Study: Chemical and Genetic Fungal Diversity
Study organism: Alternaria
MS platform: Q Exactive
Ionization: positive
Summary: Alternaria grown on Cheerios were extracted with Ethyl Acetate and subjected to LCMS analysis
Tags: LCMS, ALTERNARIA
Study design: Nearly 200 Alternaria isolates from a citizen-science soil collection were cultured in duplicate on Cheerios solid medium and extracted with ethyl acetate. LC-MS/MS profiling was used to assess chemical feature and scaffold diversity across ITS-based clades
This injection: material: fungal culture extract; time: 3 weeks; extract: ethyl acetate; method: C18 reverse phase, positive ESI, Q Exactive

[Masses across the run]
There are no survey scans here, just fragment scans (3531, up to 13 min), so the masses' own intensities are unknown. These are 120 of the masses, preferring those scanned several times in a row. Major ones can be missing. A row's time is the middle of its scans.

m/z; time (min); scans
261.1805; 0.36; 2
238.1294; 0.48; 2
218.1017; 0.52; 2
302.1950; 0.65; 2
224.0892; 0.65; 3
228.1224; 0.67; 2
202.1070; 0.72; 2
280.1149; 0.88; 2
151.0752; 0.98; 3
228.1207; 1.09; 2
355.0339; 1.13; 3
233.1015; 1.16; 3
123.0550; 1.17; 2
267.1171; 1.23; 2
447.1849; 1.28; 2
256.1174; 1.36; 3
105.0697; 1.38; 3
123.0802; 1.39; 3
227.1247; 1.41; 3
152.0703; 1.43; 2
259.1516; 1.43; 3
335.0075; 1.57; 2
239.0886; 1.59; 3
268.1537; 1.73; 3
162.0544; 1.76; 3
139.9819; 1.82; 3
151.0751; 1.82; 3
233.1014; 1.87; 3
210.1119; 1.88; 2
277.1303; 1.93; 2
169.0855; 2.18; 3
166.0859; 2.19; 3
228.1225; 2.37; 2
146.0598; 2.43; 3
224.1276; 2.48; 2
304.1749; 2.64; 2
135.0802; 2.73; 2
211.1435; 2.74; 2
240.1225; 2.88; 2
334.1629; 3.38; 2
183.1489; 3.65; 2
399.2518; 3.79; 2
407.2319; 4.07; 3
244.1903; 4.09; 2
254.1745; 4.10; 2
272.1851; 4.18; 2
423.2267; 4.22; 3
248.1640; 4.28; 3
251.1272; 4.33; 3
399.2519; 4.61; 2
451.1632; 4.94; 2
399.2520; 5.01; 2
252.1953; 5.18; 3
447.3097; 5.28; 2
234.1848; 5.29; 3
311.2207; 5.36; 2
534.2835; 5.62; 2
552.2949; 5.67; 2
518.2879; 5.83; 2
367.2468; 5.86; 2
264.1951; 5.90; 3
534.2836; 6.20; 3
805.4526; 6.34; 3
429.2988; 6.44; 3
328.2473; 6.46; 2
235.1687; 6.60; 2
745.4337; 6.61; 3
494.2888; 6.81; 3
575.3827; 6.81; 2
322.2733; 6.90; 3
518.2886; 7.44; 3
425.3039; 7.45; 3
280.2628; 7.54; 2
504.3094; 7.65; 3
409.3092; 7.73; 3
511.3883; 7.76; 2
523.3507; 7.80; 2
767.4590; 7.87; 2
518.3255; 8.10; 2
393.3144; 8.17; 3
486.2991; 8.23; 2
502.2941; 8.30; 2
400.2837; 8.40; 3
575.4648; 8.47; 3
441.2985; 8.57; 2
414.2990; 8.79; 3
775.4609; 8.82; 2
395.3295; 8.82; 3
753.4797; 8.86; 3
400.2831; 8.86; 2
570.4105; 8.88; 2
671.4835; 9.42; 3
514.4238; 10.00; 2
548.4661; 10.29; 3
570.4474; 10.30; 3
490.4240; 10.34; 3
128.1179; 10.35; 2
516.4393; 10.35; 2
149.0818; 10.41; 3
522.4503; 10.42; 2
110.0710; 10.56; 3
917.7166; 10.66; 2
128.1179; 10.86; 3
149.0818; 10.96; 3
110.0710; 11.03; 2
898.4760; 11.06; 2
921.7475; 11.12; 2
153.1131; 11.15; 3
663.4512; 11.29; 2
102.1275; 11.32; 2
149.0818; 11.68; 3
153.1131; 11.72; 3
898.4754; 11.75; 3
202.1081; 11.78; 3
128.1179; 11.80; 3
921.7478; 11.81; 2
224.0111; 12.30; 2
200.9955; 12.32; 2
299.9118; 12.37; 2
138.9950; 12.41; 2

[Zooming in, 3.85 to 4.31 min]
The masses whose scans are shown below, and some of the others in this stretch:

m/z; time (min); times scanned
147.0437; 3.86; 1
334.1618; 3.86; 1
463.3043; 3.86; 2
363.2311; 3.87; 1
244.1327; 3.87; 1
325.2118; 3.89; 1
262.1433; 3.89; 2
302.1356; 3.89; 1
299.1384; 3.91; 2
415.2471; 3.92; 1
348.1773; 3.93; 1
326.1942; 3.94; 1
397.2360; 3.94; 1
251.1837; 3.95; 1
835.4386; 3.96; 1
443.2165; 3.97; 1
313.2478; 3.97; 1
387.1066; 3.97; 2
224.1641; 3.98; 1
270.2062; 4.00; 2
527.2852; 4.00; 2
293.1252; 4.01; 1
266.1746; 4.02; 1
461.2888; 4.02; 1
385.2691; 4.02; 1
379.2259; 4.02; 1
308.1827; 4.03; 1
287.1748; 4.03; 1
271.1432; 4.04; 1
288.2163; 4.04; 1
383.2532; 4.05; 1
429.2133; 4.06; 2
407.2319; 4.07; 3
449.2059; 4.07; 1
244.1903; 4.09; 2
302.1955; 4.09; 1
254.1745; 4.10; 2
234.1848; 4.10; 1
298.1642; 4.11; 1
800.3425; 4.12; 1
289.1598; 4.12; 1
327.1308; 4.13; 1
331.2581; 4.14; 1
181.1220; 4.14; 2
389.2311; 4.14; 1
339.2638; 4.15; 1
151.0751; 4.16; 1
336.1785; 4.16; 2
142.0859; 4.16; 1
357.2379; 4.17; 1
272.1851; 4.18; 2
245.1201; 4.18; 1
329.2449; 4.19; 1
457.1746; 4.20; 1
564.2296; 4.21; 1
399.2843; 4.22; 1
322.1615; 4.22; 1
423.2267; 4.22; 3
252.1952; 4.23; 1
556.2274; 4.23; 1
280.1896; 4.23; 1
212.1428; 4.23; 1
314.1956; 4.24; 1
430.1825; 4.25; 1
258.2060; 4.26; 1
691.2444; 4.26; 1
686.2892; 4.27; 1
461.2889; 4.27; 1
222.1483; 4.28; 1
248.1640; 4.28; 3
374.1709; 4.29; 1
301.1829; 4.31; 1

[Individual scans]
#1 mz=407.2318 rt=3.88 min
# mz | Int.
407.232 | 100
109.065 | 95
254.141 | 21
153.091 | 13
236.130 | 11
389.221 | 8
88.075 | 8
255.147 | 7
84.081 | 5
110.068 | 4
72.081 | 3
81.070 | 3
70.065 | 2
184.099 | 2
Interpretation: C25H31N2O3+; most likely C25H30N2O3 as [M+H]+. No structure assigned. Estimated probability 0.74.
Peak assignments:
  84.081 C5H10N+
  88.075 C4H10NO+
  109.065 C7H9O+
  153.091 C9H13O2+
  236.130 C16H16N2+•
  254.141 C16H18N2O+•
  389.221 C25H29N2O2+ loss of H2O
  407.232 C25H31N2O3+ precursor

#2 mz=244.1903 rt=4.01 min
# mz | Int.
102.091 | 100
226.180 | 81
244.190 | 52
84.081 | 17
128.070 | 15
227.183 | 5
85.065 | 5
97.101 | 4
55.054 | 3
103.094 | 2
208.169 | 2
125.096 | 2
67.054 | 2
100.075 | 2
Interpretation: C13H26NO3+; most likely C13H25NO3 as [M+H]+. No structure assigned. Estimated probability 0.98. Class: Pyrrolidines.
Peak assignments:
  84.081 C5H10N+
  85.065 C5H9O+
  102.091 C5H12NO+
  128.070 C6H10NO2+
  226.180 C13H24NO2+ loss of H2O
  244.190 C13H26NO3+ precursor
Candidates for C13H25NO3 [M+H]+, with the chance of each:
  CCCCCC(O)CC(=O)N1CCCC1CO (in silico) (16%)
  none of these (84%)

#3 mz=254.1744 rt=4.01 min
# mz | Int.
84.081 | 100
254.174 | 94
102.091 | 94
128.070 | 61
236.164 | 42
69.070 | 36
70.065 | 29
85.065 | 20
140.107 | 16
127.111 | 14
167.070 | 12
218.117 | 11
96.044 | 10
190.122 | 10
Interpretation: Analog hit: 1-[2-(hydroxymethyl)pyrrolidin-1-yl]-2-methyldec-8-ene-1,3-dione | CC=CCCCCC(=O)C(C)C(=O)N1CCCC1CO | [M+H]+ | delta -28.0313 | -C2H4. So [M+H]+ of C14H23NO3. Treat the relationship as a lead only.
Peak assignments:
  69.070 C5H9+
  70.065 C4H8N+
  84.081 C5H10N+
  85.065 C5H9O+
  102.091 C5H12NO+
  127.111 C8H15O+
  128.070 C6H10NO2+
  140.107 C8H14NO+
  236.164 C14H22NO2+ loss of H2O
  254.174 C14H24NO3+ precursor

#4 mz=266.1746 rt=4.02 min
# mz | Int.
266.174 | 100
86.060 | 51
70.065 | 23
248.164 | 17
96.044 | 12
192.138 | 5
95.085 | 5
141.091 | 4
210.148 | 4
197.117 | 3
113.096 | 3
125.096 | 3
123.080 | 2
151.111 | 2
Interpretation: Composition C15H24NO3+; not identified further. Estimated probability 1.00.
Peak assignments:
  70.065 C4H8N+
  86.060 C4H8NO+
  95.085 C7H11+
  96.044 C5H6NO+
  113.096 C7H13O+
  123.080 C8H11O+
  125.096 C8H13O+
  141.091 C8H13O2+
  151.111 C10H15O+
  192.138 C12H18NO+ loss of C3H6O2
  197.117 C11H17O3+ loss of C4H7N
  210.148 C12H20NO2+ loss of C3H4O
  248.164 C15H22NO2+ loss of H2O
  266.174 C15H24NO3+ precursor

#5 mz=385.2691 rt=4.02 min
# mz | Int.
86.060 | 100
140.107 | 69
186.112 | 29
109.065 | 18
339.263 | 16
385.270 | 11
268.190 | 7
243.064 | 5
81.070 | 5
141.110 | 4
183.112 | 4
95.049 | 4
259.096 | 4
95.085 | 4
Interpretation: Tentative composition C20H37N2O5+. Estimated probability 0.61.
Peak assignments:
  81.070 C6H9+
  86.060 C4H8NO+
  109.065 C7H9O+
  140.107 C8H14NO+
  186.112 C9H16NO3+
  268.190 C15H26NO3+
  339.263 C19H35N2O3+ loss of CH2O2
  385.270 C20H37N2O5+ precursor

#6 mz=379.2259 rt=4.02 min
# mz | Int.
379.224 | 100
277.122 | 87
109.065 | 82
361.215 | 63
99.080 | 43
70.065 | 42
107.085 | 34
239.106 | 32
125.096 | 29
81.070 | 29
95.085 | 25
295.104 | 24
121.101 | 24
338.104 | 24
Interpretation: Precursor loses H2O to 361.215. Small ions: 125.096 C8H13O+, 121.101 C9H13+, 109.065 C7H9O+, 107.085 C8H11+, 99.080 C6H11O+, 95.085 C7H11+, 81.070 C6H9+, 70.065 C4H8N+.

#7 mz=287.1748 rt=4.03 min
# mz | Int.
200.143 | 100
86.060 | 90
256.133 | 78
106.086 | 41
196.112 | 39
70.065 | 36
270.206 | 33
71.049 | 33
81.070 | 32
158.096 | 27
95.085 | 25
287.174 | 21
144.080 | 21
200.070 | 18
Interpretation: Tentative composition C17H23N2O2+. Estimated probability 0.59.
Peak assignments:
  70.065 C4H8N+
  71.049 C4H7O+
  81.070 C6H9+
  86.060 C4H8NO+
  95.085 C7H11+
  106.086 C4H12NO2+
  144.080 C10H10N+
  158.096 C11H12N+
  196.112 C14H14N+ loss of C3H9NO2
  200.070 C12H10NO2+ loss of C5H13N
  200.143 C14H18N+ loss of C3H5NO2
  256.133 C16H18NO2+ loss of CH5N
  287.174 C17H23N2O2+ precursor
Candidates for C17H22N2O2 [M+H]+, with the chance of each:
  CNC(Cc1c[nH]c2cccc(CC=C(C)C)c12)C(=O)O (38%)
  COC(=O)C1Cc2c([nH]c3ccccc23)C(CC(C)C)N1 (4%)
  none of these (58%)

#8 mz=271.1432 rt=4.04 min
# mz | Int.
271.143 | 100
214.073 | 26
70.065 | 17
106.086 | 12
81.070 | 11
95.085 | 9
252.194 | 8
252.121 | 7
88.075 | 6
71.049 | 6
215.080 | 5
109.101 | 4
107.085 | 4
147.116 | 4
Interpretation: Tentative composition C16H19N2O2+. This scan alone may not settle the call. Estimated probability 0.79.
Peak assignments:
  70.065 C4H8N+
  71.049 C4H7O+
  81.070 C6H9+
  88.075 C4H10NO+
  95.085 C7H11+
  106.086 C4H12NO2+
  107.085 C8H11+
  109.101 C8H13+
  147.116 C11H15+
  214.073 C12H10N2O2+•
  215.080 C12H11N2O2+ loss of C4H8
  271.143 C16H19N2O2+ precursor
Candidates for C16H18N2O2 [M+H]+, with the chance of each:
  Quinolactacin A, CCC(C)C1N=C(O)c2c1n(C)c1ccccc1c2=O (25%)
  Cn1c(=O)c(C2=NCCCCC2)c(O)c2ccccc21 (in silico) (6%)
  none of these (69%)

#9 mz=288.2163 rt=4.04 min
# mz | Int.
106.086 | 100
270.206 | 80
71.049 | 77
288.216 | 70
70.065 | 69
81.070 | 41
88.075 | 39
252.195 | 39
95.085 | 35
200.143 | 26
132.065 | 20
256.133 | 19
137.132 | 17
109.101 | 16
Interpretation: Composition C15H30NO4+; not identified further. Estimated probability 1.00.
Peak assignments:
  70.065 C4H8N+
  71.049 C4H7O+
  81.070 C6H9+
  88.075 C4H10NO+
  95.085 C7H11+
  106.086 C4H12NO2+
  109.101 C8H13+
  132.065 C5H10NO3+
  137.132 C10H17+
  200.143 C14H18N+
  252.195 C15H26NO2+ loss of 2 H2O
  270.206 C15H28NO3+ loss of H2O
  288.216 C15H30NO4+ precursor

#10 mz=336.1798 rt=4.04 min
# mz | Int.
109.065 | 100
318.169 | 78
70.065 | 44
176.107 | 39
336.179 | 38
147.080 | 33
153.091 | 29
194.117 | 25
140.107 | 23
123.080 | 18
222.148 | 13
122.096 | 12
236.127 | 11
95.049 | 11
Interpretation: C18H26NO5+; most likely C18H25NO5 as [M+H]+. No structure assigned. Estimated probability 0.94.
Peak assignments:
  70.065 C4H8N+
  95.049 C6H7O+
  109.065 C7H9O+
  122.096 C8H12N+
  123.080 C8H11O+
  140.107 C8H14NO+
  147.080 C10H11O+
  153.091 C9H13O2+
  176.107 C11H14NO+
  194.117 C11H16NO2+
  222.148 C13H20NO2+
  236.127 C13H18NO3+
  318.169 C18H24NO4+ loss of H2O
  336.179 C18H26NO5+ precursor

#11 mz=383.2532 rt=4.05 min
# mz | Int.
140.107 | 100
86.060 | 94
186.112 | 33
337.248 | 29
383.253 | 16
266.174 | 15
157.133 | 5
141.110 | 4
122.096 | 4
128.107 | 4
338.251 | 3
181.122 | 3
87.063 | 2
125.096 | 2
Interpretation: C20H35N2O5+; most likely C20H34N2O5 as [M+H]+. No structure assigned. Estimated probability 0.88. Class: Carboxylic acids and derivatives.
Peak assignments:
  86.060 C4H8NO+
  140.107 C8H14NO+
  157.133 C8H17N2O+
  186.112 C9H16NO3+
  266.174 C15H24NO3+
  337.248 C19H33N2O3+ loss of CH2O2
  383.253 C20H35N2O5+ precursor

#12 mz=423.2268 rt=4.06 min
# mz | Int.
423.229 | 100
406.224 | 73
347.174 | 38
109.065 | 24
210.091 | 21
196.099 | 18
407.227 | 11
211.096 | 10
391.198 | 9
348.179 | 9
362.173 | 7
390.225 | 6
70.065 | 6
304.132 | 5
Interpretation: C25H31N2O4+; most likely C25H30N2O4 as [M+H]+. No structure assigned. Estimated probability 0.85.
Peak assignments:
  70.065 C4H8N+
  109.065 C7H9O+
  196.099 C13H12N2+•
  210.091 C14H12NO+
  304.132 C20H18NO2+
  347.174 C22H23N2O2+ loss of C3H8O2
  362.173 C23H24NO3+ loss of C2H7NO
  406.224 C25H30N2O3+•
  423.229 C25H31N2O4+ precursor

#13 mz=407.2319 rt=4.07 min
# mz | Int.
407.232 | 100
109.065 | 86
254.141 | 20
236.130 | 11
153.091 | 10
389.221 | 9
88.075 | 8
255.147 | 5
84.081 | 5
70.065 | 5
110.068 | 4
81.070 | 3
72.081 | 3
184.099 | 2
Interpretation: Composition C25H31N2O3+; not identified further. Estimated probability 0.93.
Peak assignments:
  70.065 C4H8N+
  84.081 C5H10N+
  88.075 C4H10NO+
  109.065 C7H9O+
  153.091 C9H13O2+
  236.130 C16H16N2+•
  254.141 C16H18N2O+•
  389.221 C25H29N2O2+ loss of H2O
  407.232 C25H31N2O3+ precursor

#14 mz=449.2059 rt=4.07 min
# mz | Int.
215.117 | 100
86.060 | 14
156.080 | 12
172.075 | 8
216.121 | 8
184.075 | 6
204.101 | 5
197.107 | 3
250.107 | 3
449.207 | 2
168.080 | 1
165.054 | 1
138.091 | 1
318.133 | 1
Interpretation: Ranked ion formulas (unconfirmed): C26H29N2O5+ 0.79. If right, neutral C26H28N2O5, [M+H]+. Under C26H29N2O5+: peaks explained: 215.117 C13H15N2O+, 204.101 C12H14NO2+, 184.075 C12H10NO+, 172.075 C11H10NO+, 156.080 C11H10N+, 86.060 C4H8NO+.

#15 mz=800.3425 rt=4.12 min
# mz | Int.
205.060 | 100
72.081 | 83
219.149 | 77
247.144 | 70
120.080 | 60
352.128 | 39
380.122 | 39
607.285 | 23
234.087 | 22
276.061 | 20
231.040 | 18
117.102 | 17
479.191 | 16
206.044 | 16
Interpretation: Small ions: 120.080 C8H10N+, 117.102 C5H13N2O+, 72.081 C4H10N+.

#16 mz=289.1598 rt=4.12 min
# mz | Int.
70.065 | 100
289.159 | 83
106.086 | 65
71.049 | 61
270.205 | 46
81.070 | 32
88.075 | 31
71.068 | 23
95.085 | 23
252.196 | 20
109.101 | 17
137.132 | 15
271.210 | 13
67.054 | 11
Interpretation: Small ions: 137.132 C10H17+, 106.086 C4H12NO2+, 95.085 C7H11+, 88.075 C4H10NO+, 81.070 C6H9+, 71.049 C4H7O+, 70.065 C4H8N+, 67.054 C5H7+.

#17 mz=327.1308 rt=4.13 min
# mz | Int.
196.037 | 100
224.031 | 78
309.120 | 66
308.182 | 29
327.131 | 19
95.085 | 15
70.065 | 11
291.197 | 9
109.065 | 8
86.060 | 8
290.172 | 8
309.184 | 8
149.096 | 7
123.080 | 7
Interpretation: Tentative composition C16H20N2NaO4+. Another ion of the same compound would help confirm this. Estimated probability 0.68.
Peak assignments:
  70.065 C4H8N+
  86.060 C4H8NO+
  95.085 C7H11+
  109.065 C7H9O+
  123.080 C8H11O+
  149.096 C10H13O+
  196.037 C10H7NNaO2+
  224.031 C11H7NNaO3+
  309.120 C16H18N2NaO3+ loss of H2O
  327.131 C16H20N2NaO4+ precursor

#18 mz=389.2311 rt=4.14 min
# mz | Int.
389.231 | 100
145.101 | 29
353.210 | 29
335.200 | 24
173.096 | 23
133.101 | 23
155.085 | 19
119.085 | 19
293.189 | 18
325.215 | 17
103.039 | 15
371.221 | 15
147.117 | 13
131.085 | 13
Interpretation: C23H33O5+; most likely C23H32O5 as [M+H]+. No structure assigned. Estimated probability 0.76.
Peak assignments:
  103.039 C4H7O3+
  119.085 C9H11+
  131.085 C10H11+
  133.101 C10H13+
  145.101 C11H13+
  147.117 C11H15+
  155.085 C12H11+
  173.096 C12H13O+
  293.189 C21H25O+
  325.215 C22H29O2+ loss of CH2O2 + H2O
  335.200 C23H27O2+ loss of 3 H2O
  353.210 C23H29O3+ loss of 2 H2O
  371.221 C23H31O4+ loss of H2O
  389.231 C23H33O5+ precursor

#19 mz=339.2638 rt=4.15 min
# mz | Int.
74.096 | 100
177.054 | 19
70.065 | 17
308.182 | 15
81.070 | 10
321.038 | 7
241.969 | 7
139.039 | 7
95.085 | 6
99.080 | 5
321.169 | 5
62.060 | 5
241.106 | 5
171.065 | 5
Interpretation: Small ions: 139.039 C7H7O3+, 99.080 C6H11O+, 95.085 C7H11+, 81.070 C6H9+, 74.096 C4H12N+, 70.065 C4H8N+. Ranked ion formulas (unconfirmed): C19H35N2O3+ 0.10.

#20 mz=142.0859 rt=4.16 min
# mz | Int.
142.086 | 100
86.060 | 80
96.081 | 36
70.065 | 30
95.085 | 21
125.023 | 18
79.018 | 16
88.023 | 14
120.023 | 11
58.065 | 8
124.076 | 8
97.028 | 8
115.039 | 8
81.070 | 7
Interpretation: Composition C7H12NO2+; not identified further. Estimated probability 0.97.
Peak assignments:
  58.065 C3H8N+ loss of C4H4O2
  70.065 C4H8N+ loss of C3H4O2
  79.018 C5H3O+
  81.070 C6H9+ loss of CH3NO2
  86.060 C4H8NO+ loss of C3H4O
  96.081 C6H10N+ loss of CH2O2
  97.028 C5H5O2+ loss of C2H7N
  124.076 C7H10NO+ loss of H2O
  142.086 C7H12NO2+ precursor

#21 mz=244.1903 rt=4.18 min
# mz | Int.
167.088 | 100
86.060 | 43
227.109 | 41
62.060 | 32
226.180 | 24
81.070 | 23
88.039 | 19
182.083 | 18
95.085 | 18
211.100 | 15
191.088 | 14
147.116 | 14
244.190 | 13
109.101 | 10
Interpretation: C13H26NO3+; most likely C13H25NO3 as [M+H]+. No structure assigned.

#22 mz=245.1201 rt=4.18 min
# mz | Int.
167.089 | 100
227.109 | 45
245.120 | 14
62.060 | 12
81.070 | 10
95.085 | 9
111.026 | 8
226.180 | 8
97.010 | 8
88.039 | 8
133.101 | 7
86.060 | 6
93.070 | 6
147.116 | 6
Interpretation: Composition C12H21O3S+; not identified further. Estimated probability 0.99.
Peak assignments:
  81.070 C6H9+
  93.070 C7H9+
  95.085 C7H11+
  97.010 C5H5S+
  111.026 C6H7S+
  133.101 C10H13+
  147.116 C11H15+
  167.089 C10H15S+ loss of C2H6O3
  227.109 C12H19O2S+ loss of H2O
  245.120 C12H21O3S+ precursor

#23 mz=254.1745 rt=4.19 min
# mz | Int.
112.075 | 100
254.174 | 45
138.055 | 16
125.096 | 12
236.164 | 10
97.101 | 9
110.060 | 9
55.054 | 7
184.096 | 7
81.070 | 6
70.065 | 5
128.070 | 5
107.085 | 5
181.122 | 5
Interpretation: C14H24NO3+; most likely C14H23NO3 as [M+H]+. No structure assigned. Estimated probability 0.84.
Peak assignments:
  55.054 C4H7+
  70.065 C4H8N+
  81.070 C6H9+
  97.101 C7H13+
  107.085 C8H11+
  110.060 C6H8NO+
  112.075 C6H10NO+
  125.096 C8H13O+
  128.070 C6H10NO2+
  138.055 C7H8NO2+
  181.122 C11H17O2+ loss of C3H7NO
  184.096 C9H14NO3+ loss of C5H10
  236.164 C14H22NO2+ loss of H2O
  254.174 C14H24NO3+ precursor

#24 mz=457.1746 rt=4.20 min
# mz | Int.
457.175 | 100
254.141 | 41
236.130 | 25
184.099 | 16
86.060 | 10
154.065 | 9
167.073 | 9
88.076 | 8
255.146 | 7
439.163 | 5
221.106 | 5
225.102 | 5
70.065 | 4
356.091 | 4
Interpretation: Precursor loses H2O to 439.163. Ranked ion formulas (unconfirmed): C27H25N2O5+ 0.90. If right, neutral C27H24N2O5, [M+H]+. Under C27H25N2O5+: fragment formulas: 439.163 C27H23N2O4+, 356.091 C22H14NO4+, 225.102 C14H13N2O+, 221.106 C15H13N2+, 154.065 C11H8N+, 88.076 C4H10NO+, 86.060 C4H8NO+, 70.065 C4H8N+.

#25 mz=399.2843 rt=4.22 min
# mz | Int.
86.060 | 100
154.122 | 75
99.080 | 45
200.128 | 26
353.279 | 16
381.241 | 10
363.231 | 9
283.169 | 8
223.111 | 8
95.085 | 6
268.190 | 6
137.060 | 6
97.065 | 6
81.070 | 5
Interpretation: C21H39N2O5+; most likely C21H38N2O5 as [M+H]+. No structure assigned. Estimated probability 0.85.
Peak assignments:
  81.070 C6H9+
  86.060 C4H8NO+
  95.085 C7H11+
  97.065 C6H9O+
  99.080 C6H11O+
  137.060 C8H9O2+
  154.122 C9H16NO+
  200.128 C10H18NO3+
  268.190 C15H26NO3+
  353.279 C20H37N2O3+ loss of CH2O2

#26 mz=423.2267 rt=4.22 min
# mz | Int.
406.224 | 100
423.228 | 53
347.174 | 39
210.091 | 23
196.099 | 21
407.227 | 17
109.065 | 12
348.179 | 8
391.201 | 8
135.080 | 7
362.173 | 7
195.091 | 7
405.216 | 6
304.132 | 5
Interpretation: C25H31N2O4+; most likely C25H30N2O4 as [M+H]+. No structure assigned. Estimated probability 0.85.
Peak assignments:
  109.065 C7H9O+
  135.080 C9H11O+
  195.091 C13H11N2+
  196.099 C13H12N2+•
  210.091 C14H12NO+
  304.132 C20H18NO2+
  347.174 C22H23N2O2+ loss of C3H8O2
  362.173 C23H24NO3+ loss of C2H7NO
  391.201 C24H27N2O3+ loss of CH4O
  405.216 C25H29N2O3+ loss of H2O
  406.224 C25H30N2O3+•
  423.228 C25H31N2O4+ precursor

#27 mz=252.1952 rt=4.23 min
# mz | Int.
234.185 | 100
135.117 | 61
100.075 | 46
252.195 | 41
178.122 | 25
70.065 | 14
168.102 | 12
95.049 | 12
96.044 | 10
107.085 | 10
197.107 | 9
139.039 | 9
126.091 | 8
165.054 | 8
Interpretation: Composition C15H26NO2+; not identified further. Estimated probability 1.00.
Peak assignments:
  70.065 C4H8N+
  95.049 C6H7O+
  96.044 C5H6NO+
  100.075 C5H10NO+
  107.085 C8H11+
  126.091 C7H12NO+
  135.117 C10H15+
  168.102 C9H14NO2+ loss of C6H12
  178.122 C11H16NO+ loss of C4H10O
  234.185 C15H24NO+ loss of H2O
  252.195 C15H26NO2+ precursor

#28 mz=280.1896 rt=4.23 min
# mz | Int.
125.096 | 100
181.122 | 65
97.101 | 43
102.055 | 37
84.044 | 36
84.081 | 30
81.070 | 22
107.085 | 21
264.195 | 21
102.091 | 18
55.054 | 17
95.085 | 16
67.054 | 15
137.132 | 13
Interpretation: Composition C16H26NO3+; not identified further. Another ion of the same compound would help confirm this. Estimated probability 0.98.
Peak assignments:
  55.054 C4H7+
  67.054 C5H7+
  81.070 C6H9+
  84.044 C4H6NO+
  84.081 C5H10N+
  95.085 C7H11+
  97.101 C7H13+
  102.055 C4H8NO2+
  102.091 C5H12NO+
  107.085 C8H11+
  125.096 C8H13O+
  137.132 C10H17+
  181.122 C11H17O2+ loss of C5H9NO

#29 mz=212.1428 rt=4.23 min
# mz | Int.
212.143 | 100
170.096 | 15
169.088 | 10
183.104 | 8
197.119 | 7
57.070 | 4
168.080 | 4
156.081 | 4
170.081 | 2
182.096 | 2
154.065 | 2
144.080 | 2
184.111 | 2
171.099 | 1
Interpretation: Composition C15H18N+; not identified further. Estimated probability 1.00.
Peak assignments:
  57.070 C4H9+
  144.080 C10H10N+ loss of C5H8
  154.065 C11H8N+ loss of C4H10
  156.081 C11H10N+ loss of C4H8
  168.080 C12H10N+ loss of C3H8
  169.088 C12H11N+•
  170.096 C12H12N+ loss of C3H6
  182.096 C13H12N+ loss of C2H6
  183.104 C13H13N+•
  184.111 C13H14N+ loss of C2H4
  197.119 C14H15N+•
  212.143 C15H18N+ precursor

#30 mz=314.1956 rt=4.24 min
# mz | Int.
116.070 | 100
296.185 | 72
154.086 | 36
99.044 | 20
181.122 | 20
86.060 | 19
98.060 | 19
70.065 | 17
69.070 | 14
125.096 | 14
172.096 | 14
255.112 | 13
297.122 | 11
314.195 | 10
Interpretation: Composition C16H28NO5+; not identified further. Estimated probability 1.00.
Peak assignments:
  69.070 C5H9+
  70.065 C4H8N+
  86.060 C4H8NO+
  98.060 C5H8NO+
  99.044 C5H7O2+
  116.070 C5H10NO2+
  125.096 C8H13O+
  154.086 C8H12NO2+
  172.096 C8H14NO3+
  181.122 C11H17O2+
  296.185 C16H26NO4+ loss of H2O
  314.195 C16H28NO5+ precursor

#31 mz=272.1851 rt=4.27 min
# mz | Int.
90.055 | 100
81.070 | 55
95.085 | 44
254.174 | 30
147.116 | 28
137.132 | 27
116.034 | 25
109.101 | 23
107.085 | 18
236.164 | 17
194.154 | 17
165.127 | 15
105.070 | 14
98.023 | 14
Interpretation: Composition C14H26NO4+; not identified further. Estimated probability 1.00.
Peak assignments:
  81.070 C6H9+
  90.055 C3H8NO2+
  95.085 C7H11+
  98.023 C4H4NO2+
  105.070 C8H9+
  107.085 C8H11+
  109.101 C8H13+
  116.034 C4H6NO3+
  137.132 C10H17+
  147.116 C11H15+
  165.127 C11H17O+
  194.154 C12H20NO+ loss of C2H6O3
  236.164 C14H22NO2+ loss of 2 H2O
  254.174 C14H24NO3+ loss of H2O

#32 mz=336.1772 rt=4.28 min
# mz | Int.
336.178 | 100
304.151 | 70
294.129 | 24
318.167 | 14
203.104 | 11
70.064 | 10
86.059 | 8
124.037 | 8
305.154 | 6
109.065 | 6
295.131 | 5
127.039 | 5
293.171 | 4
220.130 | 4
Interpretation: Tentative composition C16H27NNaO5+. Another ion of the same compound would help confirm this. Estimated probability 0.76.
Peak assignments:
  70.064 C4H8N+
  86.059 C4H8NO+
  109.065 C7H9O+
  124.037 C4H7NNaO2+
  127.039 C6H7O3+
  203.104 C11H16NaO2+
  220.130 C11H19NNaO2+
  293.171 C15H26NaO4+ loss of HNCO
  304.151 C15H23NNaO4+ loss of CH4O
  318.167 C16H25NNaO4+ loss of H2O
  336.178 C16H27NNaO5+ precursor

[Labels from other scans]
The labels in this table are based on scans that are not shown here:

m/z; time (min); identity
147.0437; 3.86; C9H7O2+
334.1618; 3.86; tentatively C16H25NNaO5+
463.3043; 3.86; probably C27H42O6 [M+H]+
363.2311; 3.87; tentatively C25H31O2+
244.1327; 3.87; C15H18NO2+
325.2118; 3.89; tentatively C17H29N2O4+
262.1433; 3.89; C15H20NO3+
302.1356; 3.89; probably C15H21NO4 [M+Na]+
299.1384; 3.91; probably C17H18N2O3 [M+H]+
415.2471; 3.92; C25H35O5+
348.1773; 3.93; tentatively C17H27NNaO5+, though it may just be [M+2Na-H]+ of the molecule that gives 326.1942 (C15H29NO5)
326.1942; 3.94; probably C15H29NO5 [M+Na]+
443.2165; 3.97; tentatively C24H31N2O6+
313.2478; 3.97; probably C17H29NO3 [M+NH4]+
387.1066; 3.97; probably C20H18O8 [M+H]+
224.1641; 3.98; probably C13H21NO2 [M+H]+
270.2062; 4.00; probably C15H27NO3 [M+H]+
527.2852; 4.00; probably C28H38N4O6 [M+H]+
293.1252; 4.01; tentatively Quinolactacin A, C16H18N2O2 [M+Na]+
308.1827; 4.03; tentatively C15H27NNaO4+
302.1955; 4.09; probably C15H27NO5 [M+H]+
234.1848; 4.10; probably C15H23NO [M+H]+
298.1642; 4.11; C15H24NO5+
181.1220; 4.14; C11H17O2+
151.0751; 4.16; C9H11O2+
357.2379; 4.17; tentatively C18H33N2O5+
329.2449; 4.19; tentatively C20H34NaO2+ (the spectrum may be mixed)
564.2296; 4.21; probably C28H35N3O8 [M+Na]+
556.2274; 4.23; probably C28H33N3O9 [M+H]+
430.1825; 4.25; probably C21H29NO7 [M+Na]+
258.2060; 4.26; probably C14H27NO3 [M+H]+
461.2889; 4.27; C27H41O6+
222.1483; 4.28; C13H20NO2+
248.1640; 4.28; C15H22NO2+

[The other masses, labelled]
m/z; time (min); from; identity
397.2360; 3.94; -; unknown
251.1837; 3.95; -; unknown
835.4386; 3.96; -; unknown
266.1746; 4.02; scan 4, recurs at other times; C15H24NO3+ (perhaps background, or a peak's tail)
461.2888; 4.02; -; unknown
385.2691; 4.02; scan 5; tentatively C20H37N2O5+
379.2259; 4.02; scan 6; unknown
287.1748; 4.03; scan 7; tentatively C17H23N2O2+
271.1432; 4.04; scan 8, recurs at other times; tentatively C16H19N2O2+ (perhaps background, or a peak's tail)
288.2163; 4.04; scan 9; C15H30NO4+
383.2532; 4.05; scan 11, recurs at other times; probably C20H34N2O5 [M+H]+ (perhaps background, or a peak's tail)
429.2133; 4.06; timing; probably [M+Na]+ of the molecule that gives 407.2319 (C25H30N2O3)
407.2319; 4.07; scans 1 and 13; probably C25H30N2O3 [M+H]+
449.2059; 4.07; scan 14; unknown
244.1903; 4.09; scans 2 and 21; probably C13H25NO3 [M+H]+
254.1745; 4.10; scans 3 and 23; probably C14H23NO3 [M+H]+
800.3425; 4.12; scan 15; unknown
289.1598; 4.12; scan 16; unknown
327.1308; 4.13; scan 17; tentatively C16H20N2NaO4+
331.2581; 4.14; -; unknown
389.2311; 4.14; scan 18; probably C23H32O5 [M+H]+
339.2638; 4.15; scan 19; unknown
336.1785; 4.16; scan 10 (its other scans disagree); probably C18H25NO5 [M+H]+
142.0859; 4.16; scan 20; C7H12NO2+
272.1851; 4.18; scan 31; C14H26NO4+
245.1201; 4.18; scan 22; C12H21O3S+
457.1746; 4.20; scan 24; unknown
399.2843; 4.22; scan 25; probably C21H38N2O5 [M+H]+
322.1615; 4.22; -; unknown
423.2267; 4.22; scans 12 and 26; probably C25H30N2O4 [M+H]+
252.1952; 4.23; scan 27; C15H26NO2+
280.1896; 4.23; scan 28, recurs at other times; probably C16H26NO3+ (perhaps background, or a peak's tail)
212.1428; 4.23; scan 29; C15H18N+
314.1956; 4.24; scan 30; C16H28NO5+
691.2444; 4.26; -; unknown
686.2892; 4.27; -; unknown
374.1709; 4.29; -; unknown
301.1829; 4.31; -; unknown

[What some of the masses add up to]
- At 4.07 min, 2 masses probably come from one molecule, C25H30N2O3: 407.2319 [M+H]+ and 429.2133 [M+Na]+.